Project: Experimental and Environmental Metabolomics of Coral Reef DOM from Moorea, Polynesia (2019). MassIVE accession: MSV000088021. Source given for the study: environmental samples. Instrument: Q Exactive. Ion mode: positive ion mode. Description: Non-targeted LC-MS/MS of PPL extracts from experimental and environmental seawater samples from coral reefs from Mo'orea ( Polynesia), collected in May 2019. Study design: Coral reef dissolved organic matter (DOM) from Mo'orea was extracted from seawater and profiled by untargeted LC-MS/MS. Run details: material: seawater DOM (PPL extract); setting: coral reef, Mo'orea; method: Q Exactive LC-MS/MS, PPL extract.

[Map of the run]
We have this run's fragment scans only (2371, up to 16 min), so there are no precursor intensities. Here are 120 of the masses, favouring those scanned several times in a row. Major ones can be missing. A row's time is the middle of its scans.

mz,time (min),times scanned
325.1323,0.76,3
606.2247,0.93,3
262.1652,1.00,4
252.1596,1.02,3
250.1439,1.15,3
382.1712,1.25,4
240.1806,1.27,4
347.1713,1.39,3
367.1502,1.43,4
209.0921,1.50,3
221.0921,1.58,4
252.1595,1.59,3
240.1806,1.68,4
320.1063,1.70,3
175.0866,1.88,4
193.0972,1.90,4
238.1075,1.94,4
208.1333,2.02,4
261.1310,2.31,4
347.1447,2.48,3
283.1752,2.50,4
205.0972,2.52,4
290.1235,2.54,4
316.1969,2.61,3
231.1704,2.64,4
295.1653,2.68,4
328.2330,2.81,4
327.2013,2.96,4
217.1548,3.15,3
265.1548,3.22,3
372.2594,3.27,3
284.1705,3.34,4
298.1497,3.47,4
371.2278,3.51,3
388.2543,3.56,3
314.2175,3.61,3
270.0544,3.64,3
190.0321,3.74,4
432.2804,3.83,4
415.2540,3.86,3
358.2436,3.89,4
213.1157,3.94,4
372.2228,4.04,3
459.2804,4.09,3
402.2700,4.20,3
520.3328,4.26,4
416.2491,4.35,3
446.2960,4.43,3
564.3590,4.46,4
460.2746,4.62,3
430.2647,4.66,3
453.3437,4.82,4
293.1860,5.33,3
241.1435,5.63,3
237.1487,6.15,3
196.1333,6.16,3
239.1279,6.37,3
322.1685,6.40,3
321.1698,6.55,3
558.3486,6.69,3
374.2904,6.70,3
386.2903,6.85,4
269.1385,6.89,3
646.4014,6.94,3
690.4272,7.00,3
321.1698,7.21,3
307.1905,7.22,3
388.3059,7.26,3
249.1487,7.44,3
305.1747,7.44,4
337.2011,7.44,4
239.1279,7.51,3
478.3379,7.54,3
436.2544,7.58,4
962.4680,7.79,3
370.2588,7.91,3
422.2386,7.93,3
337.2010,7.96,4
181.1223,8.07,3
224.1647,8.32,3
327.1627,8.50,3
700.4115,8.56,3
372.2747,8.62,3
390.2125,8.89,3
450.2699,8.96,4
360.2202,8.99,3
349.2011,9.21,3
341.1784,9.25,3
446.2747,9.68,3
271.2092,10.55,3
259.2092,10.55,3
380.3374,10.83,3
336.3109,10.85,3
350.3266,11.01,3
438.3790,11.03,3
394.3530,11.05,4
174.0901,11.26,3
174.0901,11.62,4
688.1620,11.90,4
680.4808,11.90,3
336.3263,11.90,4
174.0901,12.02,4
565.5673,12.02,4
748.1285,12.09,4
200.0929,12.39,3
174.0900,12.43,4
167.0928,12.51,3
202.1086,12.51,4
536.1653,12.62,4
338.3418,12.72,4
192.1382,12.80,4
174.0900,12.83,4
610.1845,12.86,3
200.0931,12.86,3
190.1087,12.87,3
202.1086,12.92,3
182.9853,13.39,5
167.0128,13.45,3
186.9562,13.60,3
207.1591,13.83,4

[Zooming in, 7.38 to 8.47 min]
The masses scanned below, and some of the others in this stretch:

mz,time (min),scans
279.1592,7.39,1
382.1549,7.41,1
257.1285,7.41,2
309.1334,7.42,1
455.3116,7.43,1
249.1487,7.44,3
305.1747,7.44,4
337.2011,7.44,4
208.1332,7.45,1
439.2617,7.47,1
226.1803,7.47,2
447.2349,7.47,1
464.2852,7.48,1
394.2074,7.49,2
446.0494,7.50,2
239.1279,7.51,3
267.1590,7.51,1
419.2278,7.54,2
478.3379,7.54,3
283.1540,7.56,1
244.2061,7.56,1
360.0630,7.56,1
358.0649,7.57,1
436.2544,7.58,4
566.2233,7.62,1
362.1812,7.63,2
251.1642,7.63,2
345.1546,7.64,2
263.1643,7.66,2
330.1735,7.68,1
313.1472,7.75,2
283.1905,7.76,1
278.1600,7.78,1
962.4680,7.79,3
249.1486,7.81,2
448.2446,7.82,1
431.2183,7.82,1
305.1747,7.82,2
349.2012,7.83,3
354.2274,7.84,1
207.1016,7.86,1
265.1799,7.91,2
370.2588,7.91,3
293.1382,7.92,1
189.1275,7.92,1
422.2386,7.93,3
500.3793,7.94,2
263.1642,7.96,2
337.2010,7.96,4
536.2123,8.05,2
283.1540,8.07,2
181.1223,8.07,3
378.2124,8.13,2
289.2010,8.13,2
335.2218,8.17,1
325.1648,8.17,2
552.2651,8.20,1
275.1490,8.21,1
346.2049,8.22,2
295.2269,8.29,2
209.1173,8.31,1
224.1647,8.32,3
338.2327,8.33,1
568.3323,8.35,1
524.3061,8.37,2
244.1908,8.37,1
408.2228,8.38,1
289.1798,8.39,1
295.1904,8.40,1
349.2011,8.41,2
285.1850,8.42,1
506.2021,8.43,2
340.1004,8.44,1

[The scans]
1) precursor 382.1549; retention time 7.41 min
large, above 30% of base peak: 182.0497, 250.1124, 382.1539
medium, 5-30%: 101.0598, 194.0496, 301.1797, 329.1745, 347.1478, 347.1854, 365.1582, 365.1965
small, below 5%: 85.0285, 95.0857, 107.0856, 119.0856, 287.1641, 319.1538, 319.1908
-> Tentatively CSc1nc(NCC=C(C)C)c2ncn(C3OC(CO)C(O)C3O)c2n1 (C16H23N5O4S, [M+H]+). A better scan would help confirm this.
Peak formulas, by exact mass:
- 85.0285 C4H5O2+
- 95.0857 C7H11+
- 101.0598 C5H9O2+
- 107.0856 C8H11+
- 119.0856 C9H11+
- 182.0497 C6H8N5S+
- 194.0496 C7H8N5S+
- 250.1124 C11H16N5S+
- 382.1539 precursor
Ranked candidates for C16H23N5O4S [M+H]+:
- CSc1nc(NCC=C(C)C)c2ncn(C3OC(CO)C(O)C3O)c2n1 0.67
- something else 0.33

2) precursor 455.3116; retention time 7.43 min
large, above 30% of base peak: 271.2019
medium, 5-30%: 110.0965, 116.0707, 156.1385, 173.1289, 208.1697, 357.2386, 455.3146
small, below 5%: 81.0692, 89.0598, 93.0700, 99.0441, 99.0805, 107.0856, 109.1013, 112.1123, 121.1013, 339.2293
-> Likely formula C24H42N2O6 ([M+H]+, ion C24H43N2O6+).
Peak formulas, by exact mass:
- 81.0692 C6H9+
- 99.0441 C5H7O2+
- 99.0805 C6H11O+
- 107.0856 C8H11+
- 110.0965 C7H12N+
- 112.1123 C7H14N+
- 116.0707 C5H10NO2+
- 121.1013 C9H13+
- 156.1385 C9H18NO+
- 173.1289 C8H17N2O2+
- 208.1697 C13H22NO+
- 271.2019 C14H27N2O3+
- 357.2386 C18H33N2O5+ (loss of C6H10O)
- 455.3146 precursor

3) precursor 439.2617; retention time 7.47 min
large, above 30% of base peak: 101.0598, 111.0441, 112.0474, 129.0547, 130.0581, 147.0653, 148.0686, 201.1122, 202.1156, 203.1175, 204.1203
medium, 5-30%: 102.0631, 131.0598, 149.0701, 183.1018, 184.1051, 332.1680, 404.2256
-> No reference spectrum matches. No formula scored well. Neutral losses: H2O + NH3 to 404.2256. Low-mass fragments fit 147.0653 C6H11O4+, 129.0547 C6H9O3+, 111.0441 C6H7O2+, 101.0598 C5H9O2+.

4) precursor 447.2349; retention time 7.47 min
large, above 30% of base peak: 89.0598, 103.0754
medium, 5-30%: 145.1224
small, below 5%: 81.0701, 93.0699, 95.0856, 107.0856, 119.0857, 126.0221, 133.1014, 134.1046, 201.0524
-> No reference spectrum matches. Candidate ion formulas, none certain: C23H36NaO7+ 0.15; C20H35N2O9+ 0.08. Low-mass fragments fit 145.1224 C8H17O2+, 103.0754 C5H11O2+, 89.0598 C4H9O2+. Often a marker: 89.0598 (polyethylene glycol unit); isomers are possible.

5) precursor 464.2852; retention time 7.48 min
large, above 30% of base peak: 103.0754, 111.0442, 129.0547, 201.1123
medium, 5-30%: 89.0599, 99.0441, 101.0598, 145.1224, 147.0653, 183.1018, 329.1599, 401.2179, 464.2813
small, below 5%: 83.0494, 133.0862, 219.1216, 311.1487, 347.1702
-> Likely formula C22H38O9 ([M+NH4]+, ion C22H42NO9+).
Peak formulas, by exact mass:
- 89.0599 C4H9O2+
- 99.0441 C5H7O2+
- 101.0598 C5H9O2+
- 103.0754 C5H11O2+
- 111.0442 C6H7O2+
- 129.0547 C6H9O3+
- 145.1224 C8H17O2+
- 147.0653 C6H11O4+
- 183.1018 C10H15O3+
- 201.1123 C10H17O4+
- 347.1702 C16H27O8+
- 401.2179 C20H33O8+
- 464.2813 precursor

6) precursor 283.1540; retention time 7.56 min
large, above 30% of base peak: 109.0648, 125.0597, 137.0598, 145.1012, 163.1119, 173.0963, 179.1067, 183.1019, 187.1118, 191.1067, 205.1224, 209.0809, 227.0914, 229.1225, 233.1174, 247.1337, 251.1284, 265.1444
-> Likely formula C15H22O5 ([M+H]+, ion C15H23O5+). A better scan would help confirm this.
Peak formulas, by exact mass:
- 109.0648 C7H9O+
- 125.0597 C7H9O2+
- 137.0598 C8H9O2+
- 145.1012 C11H13+
- 163.1119 C11H15O+
- 173.0963 C12H13O+
- 179.1067 C11H15O2+
- 183.1019 C10H15O3+
- 187.1118 C13H15O+
- 191.1067 C12H15O2+ (loss of C3H8O3)
- 205.1224 C13H17O2+ (loss of C2H6O3)
- 209.0809 C11H13O4+ (loss of C4H10O)
- 227.0914 C11H15O5+ (loss of C4H8)
- 229.1225 C15H17O2+ (loss of 3 H2O)
- 233.1174 C14H17O3+
- 247.1337 C15H19O3+ (loss of 2 H2O)
- 251.1284 C14H19O4+ (loss of CH4O)
- 265.1444 C15H21O4+ (loss of H2O)
Ranked candidates for C15H22O5 [M+H]+:
- artemisinin, CC1CCC2C(C)C(=O)OC3OC4(C)CCC1C32OO4 0.40
- CC1C2(O)CC34CC(=O)OC3(CC(O)C4C)C1(C)CO2 0.09
- CC1CCC2CC(=O)OC3(C)OC4(C)CCC1C23OO4 0.08
- CC1CCC2C(C)C(=O)OC23C2OOC(C)(CCC13)O2 0.08
- 3,4-dimethyl-5-carboxyethyl-2-furanhexanoic acid, Cc1c(CCCCCC(=O)O)oc(CCC(=O)O)c1C 0.05
- something else 0.30

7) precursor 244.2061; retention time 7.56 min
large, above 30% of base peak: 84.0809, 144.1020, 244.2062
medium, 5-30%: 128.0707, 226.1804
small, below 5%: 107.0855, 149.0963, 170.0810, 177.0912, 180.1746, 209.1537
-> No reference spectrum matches. No formula scored well. Low-mass fragments fit 84.0809 C5H10N+. Often a marker: 84.0809 (lysine or pipecolate immonium); isomers are possible.

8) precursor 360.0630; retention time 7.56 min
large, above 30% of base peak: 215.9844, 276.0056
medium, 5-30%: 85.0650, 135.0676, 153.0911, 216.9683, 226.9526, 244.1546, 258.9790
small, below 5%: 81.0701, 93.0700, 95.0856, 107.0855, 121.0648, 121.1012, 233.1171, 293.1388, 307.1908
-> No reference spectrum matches. Candidate ion formulas, none certain: C18H15ClNO5+ 0.12. Low-mass fragments fit 85.0650 C5H9O+.

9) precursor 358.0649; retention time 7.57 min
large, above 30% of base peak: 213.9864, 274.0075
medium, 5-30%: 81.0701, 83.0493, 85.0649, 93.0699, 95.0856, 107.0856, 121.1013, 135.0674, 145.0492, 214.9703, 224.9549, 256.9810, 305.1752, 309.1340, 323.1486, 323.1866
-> Likely formula C15H20BrNO4 ([M+H]+, ion C15H21BrNO4+).
Peak formulas, by exact mass:
- 81.0701 C6H9+
- 83.0493 C5H7O+
- 85.0649 C5H9O+
- 93.0699 C7H9+
- 95.0856 C7H11+
- 107.0856 C8H11+
- 121.1013 C9H13+
- 145.0492 C6H9O4+
- 213.9864 C8H9BrNO+
- 214.9703 C8H8BrO2+
- 224.9549 C9H6BrO2+
- 256.9810 C10H10BrO3+
- 274.0075 C10H13BrNO3+ (loss of C5H8O)
Ranked candidates for C15H20BrNO4 [M+H]+:
- CCCCC(=O)NC(Cc1ccc(O)c(Br)c1)C(=O)OC (in silico) 0.12
- COC(=O)C(Cc1ccc(O)c(Br)c1)NC(=O)CC(C)C (in silico) 0.03
- something else 0.85

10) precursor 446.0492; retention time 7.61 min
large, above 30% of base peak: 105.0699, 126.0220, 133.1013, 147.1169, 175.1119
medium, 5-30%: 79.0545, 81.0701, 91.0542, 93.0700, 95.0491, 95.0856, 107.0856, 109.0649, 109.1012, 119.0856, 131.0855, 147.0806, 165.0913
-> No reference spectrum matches. No formula scored well. Low-mass fragments fit 165.0913 C10H13O2+, 147.1169 C11H15+, 133.1013 C10H13+, 131.0855 C10H11+, 119.0856 C9H11+, 109.1012 C8H13+, 109.0649 C7H9O+, 107.0856 C8H11+, 105.0699 C8H9+, 95.0856 C7H11+, 95.0491 C6H7O+, 93.0700 C7H9+, 91.0542 C7H7+, 81.0701 C6H9+, 79.0545 C6H7+. Often a marker: 91.0542 (benzyl or tropylium); isomers are possible.

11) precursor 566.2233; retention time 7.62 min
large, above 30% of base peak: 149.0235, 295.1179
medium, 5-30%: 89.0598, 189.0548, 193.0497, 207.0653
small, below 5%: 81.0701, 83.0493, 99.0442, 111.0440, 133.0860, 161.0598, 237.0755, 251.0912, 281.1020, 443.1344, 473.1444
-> Likely formula C27H32O12 ([M+NH4]+, ion C27H36NO12+). Likely class: Carboxylic acids and derivatives.
Peak formulas, by exact mass:
- 89.0598 C4H9O2+
- 149.0235 C8H5O3+
- 161.0598 C10H9O2+
- 189.0548 C11H9O3+
- 193.0497 C10H9O4+
- 207.0653 C11H11O4+
- 237.0755 C12H13O5+
- 251.0912 C13H15O5+
- 295.1179 C15H19O6+

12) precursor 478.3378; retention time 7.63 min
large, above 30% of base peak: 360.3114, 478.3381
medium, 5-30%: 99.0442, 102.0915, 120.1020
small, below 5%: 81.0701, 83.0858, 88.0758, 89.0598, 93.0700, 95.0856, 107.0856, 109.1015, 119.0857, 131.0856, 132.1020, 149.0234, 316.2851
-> Ion formula probably C24H48NO8+. Another ion of the same compound would help confirm this.
Peak formulas, by exact mass:
- 81.0701 C6H9+
- 83.0858 C6H11+
- 88.0758 C4H10NO+
- 89.0598 C4H9O2+
- 93.0700 C7H9+
- 95.0856 C7H11+
- 99.0442 C5H7O2+
- 102.0915 C5H12NO+
- 107.0856 C8H11+
- 109.1015 C8H13+
- 119.0857 C9H11+
- 120.1020 C5H14NO2+
- 131.0856 C10H11+
- 132.1020 C6H14NO2+
- 149.0234 C8H5O3+
- 316.2851 C18H38NO3+
- 360.3114 C20H42NO4+
- 478.3381 precursor

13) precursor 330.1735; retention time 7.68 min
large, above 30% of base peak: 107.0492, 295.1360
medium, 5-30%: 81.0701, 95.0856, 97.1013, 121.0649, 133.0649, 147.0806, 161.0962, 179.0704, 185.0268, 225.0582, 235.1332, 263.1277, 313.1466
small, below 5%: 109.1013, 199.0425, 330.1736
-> Composition C16H28NO4S+; not identified further.
Peak formulas, by exact mass:
- 81.0701 C6H9+
- 95.0856 C7H11+
- 97.1013 C7H13+
- 107.0492 C7H7O+
- 109.1013 C8H13+
- 121.0649 C8H9O+
- 133.0649 C9H9O+
- 147.0806 C10H11O+
- 161.0962 C11H13O+
- 179.0704 C10H11O3+
- 185.0268 C8H9O3S+
- 199.0425 C9H11O3S+
- 235.1332 C14H19O3+
- 295.1360 C16H23O3S+ (loss of H2O + NH3)
- 313.1466 C16H25O4S+ (loss of NH3)
- 330.1736 precursor

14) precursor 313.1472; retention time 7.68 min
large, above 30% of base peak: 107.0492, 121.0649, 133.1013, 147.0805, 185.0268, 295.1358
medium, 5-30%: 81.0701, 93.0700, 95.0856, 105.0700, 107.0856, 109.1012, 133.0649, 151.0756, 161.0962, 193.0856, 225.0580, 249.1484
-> Composition C16H25O4S+; not identified further.
Peak formulas, by exact mass:
- 81.0701 C6H9+
- 93.0700 C7H9+
- 95.0856 C7H11+
- 105.0700 C8H9+
- 107.0492 C7H7O+
- 107.0856 C8H11+
- 109.1012 C8H13+
- 121.0649 C8H9O+
- 133.0649 C9H9O+
- 133.1013 C10H13+
- 147.0805 C10H11O+
- 151.0756 C9H11O2+
- 161.0962 C11H13O+
- 185.0268 C8H9O3S+
- 193.0856 C11H13O3+
- 225.0580 C11H13O3S+ (loss of C5H12O)
- 249.1484 C15H21O3+ (loss of CH4OS)
- 295.1358 C16H23O3S+ (loss of H2O)

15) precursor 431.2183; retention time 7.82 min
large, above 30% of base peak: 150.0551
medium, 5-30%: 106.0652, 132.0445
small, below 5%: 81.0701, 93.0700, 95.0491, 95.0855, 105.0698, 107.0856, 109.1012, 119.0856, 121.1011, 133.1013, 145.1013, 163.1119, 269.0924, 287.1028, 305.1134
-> Likely formula C23H30N2O6 ([M+H]+, ion C23H31N2O6+). Likely class: Benzene and substituted derivatives.
Peak formulas, by exact mass:
- 106.0652 C7H8N+
- 132.0445 C8H6NO+
- 150.0551 C8H8NO2+
Ranked candidates for C23H30N2O6 [M+H]+:
- O=C(Nc1ccc(Cc2ccc(NC(=O)OCCCCO)cc2)cc1)OCCCCO 0.11
- CC(C)(CO)OC(=O)Nc1ccc(Cc2ccc(NC(=O)OC(C)(C)CO)cc2)cc1 (in silico) 0.03
- something else 0.86

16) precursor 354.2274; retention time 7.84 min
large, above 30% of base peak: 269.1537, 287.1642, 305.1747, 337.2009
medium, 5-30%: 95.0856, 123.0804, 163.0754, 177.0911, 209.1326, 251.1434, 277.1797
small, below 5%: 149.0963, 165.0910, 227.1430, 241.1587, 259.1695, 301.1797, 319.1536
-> Likely formula C19H28O5 ([M+NH4]+, ion C19H32NO5+).
Peak formulas, by exact mass:
- 95.0856 C7H11+
- 123.0804 C8H11O+
- 149.0963 C10H13O+
- 163.0754 C10H11O2+
- 165.0910 C10H13O2+
- 177.0911 C11H13O2+
- 209.1326 C16H17+
- 241.1587 C17H21O+
- 251.1434 C18H19O+
- 269.1537 C18H21O2+
- 277.1797 C17H25O3+ (loss of C2H7NO2)
- 287.1642 C18H23O3+
- 301.1797 C19H25O3+ (loss of 2 H2O + NH3)
- 305.1747 C18H25O4+
- 337.2009 C19H29O5+ (loss of NH3)

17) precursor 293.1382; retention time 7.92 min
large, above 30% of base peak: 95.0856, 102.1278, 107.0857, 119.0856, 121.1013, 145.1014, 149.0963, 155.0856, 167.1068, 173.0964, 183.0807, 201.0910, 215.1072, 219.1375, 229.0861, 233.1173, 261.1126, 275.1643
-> Composition C16H21O5+; not identified further.
Peak formulas, by exact mass:
- 95.0856 C7H11+
- 107.0857 C8H11+
- 119.0856 C9H11+
- 121.1013 C9H13+
- 145.1014 C11H13+
- 149.0963 C10H13O+
- 155.0856 C12H11+
- 167.1068 C10H15O2+
- 173.0964 C12H13O+
- 183.0807 C13H11O+
- 201.0910 C13H13O2+ (loss of C3H8O3)
- 215.1072 C14H15O2+ (loss of C2H6O3)
- 219.1375 C14H19O2+ (loss of C2H2O3)
- 229.0861 C14H13O3+
- 233.1173 C14H17O3+ (loss of C2H4O2)
- 261.1126 C15H17O4+ (loss of CH4O)

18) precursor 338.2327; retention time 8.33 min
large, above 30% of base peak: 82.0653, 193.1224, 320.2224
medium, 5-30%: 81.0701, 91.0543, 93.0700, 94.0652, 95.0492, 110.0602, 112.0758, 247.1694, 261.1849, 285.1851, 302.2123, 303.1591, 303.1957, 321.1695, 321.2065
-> Composition C19H32NO4+; not identified further.
Peak formulas, by exact mass:
- 81.0701 C6H9+
- 82.0653 C5H8N+
- 91.0543 C7H7+
- 93.0700 C7H9+
- 94.0652 C6H8N+
- 95.0492 C6H7O+
- 110.0602 C6H8NO+
- 112.0758 C6H10NO+
- 193.1224 C12H17O2+
- 247.1694 C16H23O2+ (loss of C3H9NO2)
- 261.1849 C17H25O2+ (loss of C2H7NO2)
- 285.1851 C19H25O2+ (loss of 2 H2O + NH3)
- 302.2123 C19H28NO2+ (loss of 2 H2O)
- 303.1957 C19H27O3+ (loss of H2O + NH3)
- 320.2224 C19H30NO3+ (loss of H2O)
- 321.2065 C19H29O4+ (loss of NH3)

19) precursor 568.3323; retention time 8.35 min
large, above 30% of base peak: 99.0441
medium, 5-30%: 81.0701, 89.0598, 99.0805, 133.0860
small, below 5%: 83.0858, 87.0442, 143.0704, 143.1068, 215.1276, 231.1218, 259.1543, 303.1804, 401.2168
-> Likely formula C26H46O12 ([M+NH4]+, ion C26H50NO12+). Likely class: Carboxylic acids and derivatives.
Peak formulas, by exact mass:
- 81.0701 C6H9+
- 87.0442 C4H7O2+
- 89.0598 C4H9O2+
- 99.0441 C5H7O2+
- 99.0805 C6H11O+
- 133.0860 C6H13O3+
- 143.0704 C7H11O3+
- 143.1068 C8H15O2+
- 215.1276 C11H19O4+
- 303.1804 C15H27O6+

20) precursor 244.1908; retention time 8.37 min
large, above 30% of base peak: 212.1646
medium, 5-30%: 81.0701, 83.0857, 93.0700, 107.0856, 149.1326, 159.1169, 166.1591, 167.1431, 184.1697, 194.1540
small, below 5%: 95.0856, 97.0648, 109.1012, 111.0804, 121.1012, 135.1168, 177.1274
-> Likely formula C13H25NO3 ([M+H]+, ion C13H26NO3+). Likely class: Fatty Acyls.
Peak formulas, by exact mass:
- 81.0701 C6H9+
- 83.0857 C6H11+
- 93.0700 C7H9+
- 95.0856 C7H11+
- 97.0648 C6H9O+
- 107.0856 C8H11+
- 121.1012 C9H13+
- 149.1326 C11H17+
- 159.1169 C12H15+
- 166.1591 C11H20N+ (loss of C2H6O3)
- 167.1431 C11H19O+ (loss of C2H7NO2)
- 177.1274 C12H17O+
- 184.1697 C11H22NO+ (loss of C2H4O2)
- 194.1540 C12H20NO+
- 212.1646 C12H22NO2+ (loss of CH4O)

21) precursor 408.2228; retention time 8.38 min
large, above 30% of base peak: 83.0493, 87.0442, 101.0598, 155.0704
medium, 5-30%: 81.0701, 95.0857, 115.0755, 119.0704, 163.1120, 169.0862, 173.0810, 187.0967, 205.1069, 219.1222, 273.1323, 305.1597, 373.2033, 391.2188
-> Likely formula C18H30O9 ([M+NH4]+, ion C18H34NO9+). Likely class: Carboxylic acids and derivatives.
Peak formulas, by exact mass:
- 81.0701 C6H9+
- 83.0493 C5H7O+
- 87.0442 C4H7O2+
- 95.0857 C7H11+
- 101.0598 C5H9O2+
- 115.0755 C6H11O2+
- 119.0704 C5H11O3+
- 155.0704 C8H11O3+
- 163.1120 C11H15O+
- 169.0862 C9H13O3+
- 173.0810 C8H13O4+
- 187.0967 C9H15O4+
- 205.1069 C9H17O5+
- 219.1222 C10H19O5+
- 305.1597 C14H25O7+

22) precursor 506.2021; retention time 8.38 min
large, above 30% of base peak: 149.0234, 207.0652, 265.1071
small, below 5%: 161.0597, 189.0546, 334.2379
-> Likely formula C25H28O10 ([M+NH4]+, ion C25H32NO10+). Likely class: Carboxylic acids and derivatives.
Peak formulas, by exact mass:
- 149.0234 C8H5O3+
- 189.0546 C11H9O3+
- 207.0652 C11H11O4+
- 265.1071 C14H17O5+
Ranked candidates for C25H28O10 [M+NH4]+:
- CC(O)COC(=O)c1ccc(C(=O)OCC(C)OC(=O)c2ccc(C(=O)OCC(C)O)cc2)cc1 0.06
- CC(O)COC(=O)c1ccccc1C(=O)OCC(C)OC(=O)c1ccccc1C(=O)OCC(C)O (in silico) 0.04
- something else 0.90

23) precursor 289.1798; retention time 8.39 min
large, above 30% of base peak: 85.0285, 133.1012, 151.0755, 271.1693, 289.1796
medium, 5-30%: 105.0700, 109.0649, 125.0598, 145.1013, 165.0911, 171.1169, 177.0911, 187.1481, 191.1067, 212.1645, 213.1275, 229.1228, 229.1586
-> Composition C18H25O3+; not identified further.
Peak formulas, by exact mass:
- 85.0285 C4H5O2+
- 105.0700 C8H9+
- 109.0649 C7H9O+
- 125.0598 C7H9O2+
- 133.1012 C10H13+
- 145.1013 C11H13+
- 151.0755 C9H11O2+
- 165.0911 C10H13O2+
- 171.1169 C13H15+
- 177.0911 C11H13O2+
- 187.1481 C14H19+
- 191.1067 C12H15O2+ (loss of C6H10O)
- 213.1275 C15H17O+ (loss of C3H8O2)
- 229.1228 C15H17O2+ (loss of C3H8O)
- 229.1586 C16H21O+ (loss of C2H4O2)
- 271.1693 C18H23O2+ (loss of H2O)
- 289.1796 precursor

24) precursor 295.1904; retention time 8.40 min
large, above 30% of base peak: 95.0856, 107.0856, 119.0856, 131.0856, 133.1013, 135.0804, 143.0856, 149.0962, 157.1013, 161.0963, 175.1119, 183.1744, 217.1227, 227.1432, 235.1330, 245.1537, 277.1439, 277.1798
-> Composition C17H27O4+; not identified further.
Peak formulas, by exact mass:
- 95.0856 C7H11+
- 107.0856 C8H11+
- 119.0856 C9H11+
- 131.0856 C10H11+
- 133.1013 C10H13+
- 135.0804 C9H11O+
- 143.0856 C11H11+
- 149.0962 C10H13O+
- 157.1013 C12H13+
- 161.0963 C11H13O+
- 175.1119 C12H15O+
- 183.1744 C12H23O+
- 217.1227 C14H17O2+
- 227.1432 C16H19O+
- 235.1330 C14H19O3+ (loss of C3H8O)
- 245.1537 C16H21O2+
- 277.1798 C17H25O3+ (loss of H2O)

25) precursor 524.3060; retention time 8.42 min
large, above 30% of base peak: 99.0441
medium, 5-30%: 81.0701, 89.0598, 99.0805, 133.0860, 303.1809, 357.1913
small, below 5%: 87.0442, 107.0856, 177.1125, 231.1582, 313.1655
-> Likely formula C24H42O11 ([M+NH4]+, ion C24H46NO11+). Likely class: Organooxygen compounds.
Peak formulas, by exact mass:
- 81.0701 C6H9+
- 89.0598 C4H9O2+
- 99.0441 C5H7O2+
- 99.0805 C6H11O+
- 133.0860 C6H13O3+
- 303.1809 C15H27O6+

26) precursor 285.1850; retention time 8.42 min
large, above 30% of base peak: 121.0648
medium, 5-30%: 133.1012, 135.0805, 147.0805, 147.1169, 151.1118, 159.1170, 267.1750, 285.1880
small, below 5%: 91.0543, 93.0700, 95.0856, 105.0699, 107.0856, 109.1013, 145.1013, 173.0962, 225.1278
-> Level 2: Androsta-1,4-Dien-3,17-Dione | C19H24O2 | [M+H]+ | C1(=O)CCC2C3CCC4=CC(=O)C=CC4(C)C3CCC12C. Class: Lipids and lipid-like molecules / Steroids and steroid derivatives.
Peak formulas, by exact mass:
- 91.0543 C7H7+
- 93.0700 C7H9+
- 95.0856 C7H11+
- 105.0699 C8H9+
- 107.0856 C8H11+
- 109.1013 C8H13+
- 121.0648 C8H9O+
- 133.1012 C10H13+
- 135.0805 C9H11O+
- 145.1013 C11H13+
- 147.0805 C10H11O+
- 147.1169 C11H15+
- 151.1118 C10H15O+
- 159.1170 C12H15+
- 173.0962 C12H13O+
- 267.1750 C19H23O+ (loss of H2O)
- 285.1880 precursor

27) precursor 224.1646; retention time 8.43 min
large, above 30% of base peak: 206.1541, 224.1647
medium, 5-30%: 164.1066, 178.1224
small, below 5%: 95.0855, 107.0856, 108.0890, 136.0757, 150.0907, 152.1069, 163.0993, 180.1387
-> Composition C13H22NO2+; not identified further.
Peak formulas, by exact mass:
- 150.0907 C9H12NO+ (loss of C4H10O)
- 152.1069 C9H14NO+ (loss of C4H8O)
- 164.1066 C10H14NO+ (loss of C3H8O)
- 178.1224 C11H16NO+ (loss of C2H6O)
- 206.1541 C13H20NO+ (loss of H2O)
- 224.1647 precursor

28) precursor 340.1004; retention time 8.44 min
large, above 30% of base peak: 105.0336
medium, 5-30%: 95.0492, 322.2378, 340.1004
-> Ion formula probably C19H18NO3S+.
Peak formulas, by exact mass:
- 95.0492 C6H7O+
- 105.0336 C7H5O+
- 340.1004 precursor

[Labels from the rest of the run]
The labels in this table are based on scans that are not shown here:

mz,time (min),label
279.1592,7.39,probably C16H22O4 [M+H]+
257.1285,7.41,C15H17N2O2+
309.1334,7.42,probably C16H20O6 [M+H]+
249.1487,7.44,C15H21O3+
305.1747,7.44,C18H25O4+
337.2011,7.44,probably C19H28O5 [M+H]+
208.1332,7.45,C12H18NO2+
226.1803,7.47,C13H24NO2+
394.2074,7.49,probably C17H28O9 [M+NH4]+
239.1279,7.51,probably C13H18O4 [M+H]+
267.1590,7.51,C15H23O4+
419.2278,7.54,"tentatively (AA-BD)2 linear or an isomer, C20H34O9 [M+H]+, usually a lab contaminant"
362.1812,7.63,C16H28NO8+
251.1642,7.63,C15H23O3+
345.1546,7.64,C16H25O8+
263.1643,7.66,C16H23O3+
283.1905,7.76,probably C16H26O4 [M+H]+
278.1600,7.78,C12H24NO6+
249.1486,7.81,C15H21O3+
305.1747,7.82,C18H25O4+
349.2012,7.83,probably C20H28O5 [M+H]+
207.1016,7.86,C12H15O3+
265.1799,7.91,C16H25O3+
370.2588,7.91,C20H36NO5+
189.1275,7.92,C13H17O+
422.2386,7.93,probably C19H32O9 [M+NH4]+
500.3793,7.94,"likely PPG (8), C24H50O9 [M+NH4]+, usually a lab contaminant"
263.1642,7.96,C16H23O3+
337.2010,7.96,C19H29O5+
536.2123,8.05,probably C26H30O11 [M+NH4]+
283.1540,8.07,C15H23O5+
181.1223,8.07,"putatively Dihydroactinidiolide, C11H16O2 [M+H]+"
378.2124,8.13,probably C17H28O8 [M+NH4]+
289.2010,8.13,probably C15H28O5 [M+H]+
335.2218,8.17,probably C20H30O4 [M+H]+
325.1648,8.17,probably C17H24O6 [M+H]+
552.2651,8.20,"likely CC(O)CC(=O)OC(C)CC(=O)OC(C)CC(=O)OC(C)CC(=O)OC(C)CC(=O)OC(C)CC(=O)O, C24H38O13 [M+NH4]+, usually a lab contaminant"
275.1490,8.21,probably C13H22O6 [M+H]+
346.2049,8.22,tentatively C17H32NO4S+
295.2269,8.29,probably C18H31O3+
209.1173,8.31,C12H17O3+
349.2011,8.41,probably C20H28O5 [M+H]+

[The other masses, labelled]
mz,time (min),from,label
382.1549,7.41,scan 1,"tentatively CSc1nc(NCC=C(C)C)c2ncn(C3OC(CO)C(O)C3O)c2n1, C16H23N5O4S [M+H]+"
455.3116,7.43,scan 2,probably C24H42N2O6 [M+H]+
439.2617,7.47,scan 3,unlabelled
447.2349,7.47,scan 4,unlabelled
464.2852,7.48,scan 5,probably C22H38O9 [M+NH4]+
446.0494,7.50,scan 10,unlabelled
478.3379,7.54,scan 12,tentatively C24H48NO8+
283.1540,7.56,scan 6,probably C15H22O5 [M+H]+
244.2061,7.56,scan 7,unlabelled
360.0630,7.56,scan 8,unlabelled
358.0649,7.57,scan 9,probably C15H20BrNO4 [M+H]+
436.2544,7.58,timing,"probably [M+NH4]+ of the molecule that gives 419.2278 (tentatively (AA-BD)2 linear or an isomer), usually a lab contaminant"
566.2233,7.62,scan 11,probably C27H32O12 [M+NH4]+
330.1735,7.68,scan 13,C16H28NO4S+
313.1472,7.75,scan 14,C16H25O4S+
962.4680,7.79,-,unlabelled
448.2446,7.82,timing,probably [M+NH4]+ of the molecule that gives 431.2183 (C23H30N2O6)
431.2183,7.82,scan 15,probably C23H30N2O6 [M+H]+
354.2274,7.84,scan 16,probably C19H28O5 [M+NH4]+
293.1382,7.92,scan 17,C16H21O5+
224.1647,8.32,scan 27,C13H22NO2+
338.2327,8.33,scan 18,C19H32NO4+
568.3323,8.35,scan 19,"probably C26H46O12 [M+NH4]+, in a PEG-type series, so probably a contaminant"
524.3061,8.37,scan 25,"probably C24H42O11 [M+NH4]+, in a PEG-type series, so probably a contaminant"
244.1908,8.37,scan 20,probably C13H25NO3 [M+H]+
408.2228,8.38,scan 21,probably C18H30O9 [M+NH4]+
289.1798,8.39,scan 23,C18H25O3+
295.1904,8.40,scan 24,C17H27O4+
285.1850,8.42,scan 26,"putatively Androsta-1,4-Dien-3,17-Dione, C19H24O2 [M+H]+"
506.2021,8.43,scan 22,probably C25H28O10 [M+NH4]+
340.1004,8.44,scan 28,tentatively C19H18NO3S+

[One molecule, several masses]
- At 7.54 min, 2 masses probably come from one molecule, tentatively (AA-BD)2 linear or an isomer (C20H34O9), usually a lab contaminant: 419.2278 [M+H]+ and 436.2544 [M+NH4]+.
- At 7.82 min, 2 masses probably come from one molecule, C23H30N2O6: 431.2183 [M+H]+ and 448.2446 [M+NH4]+.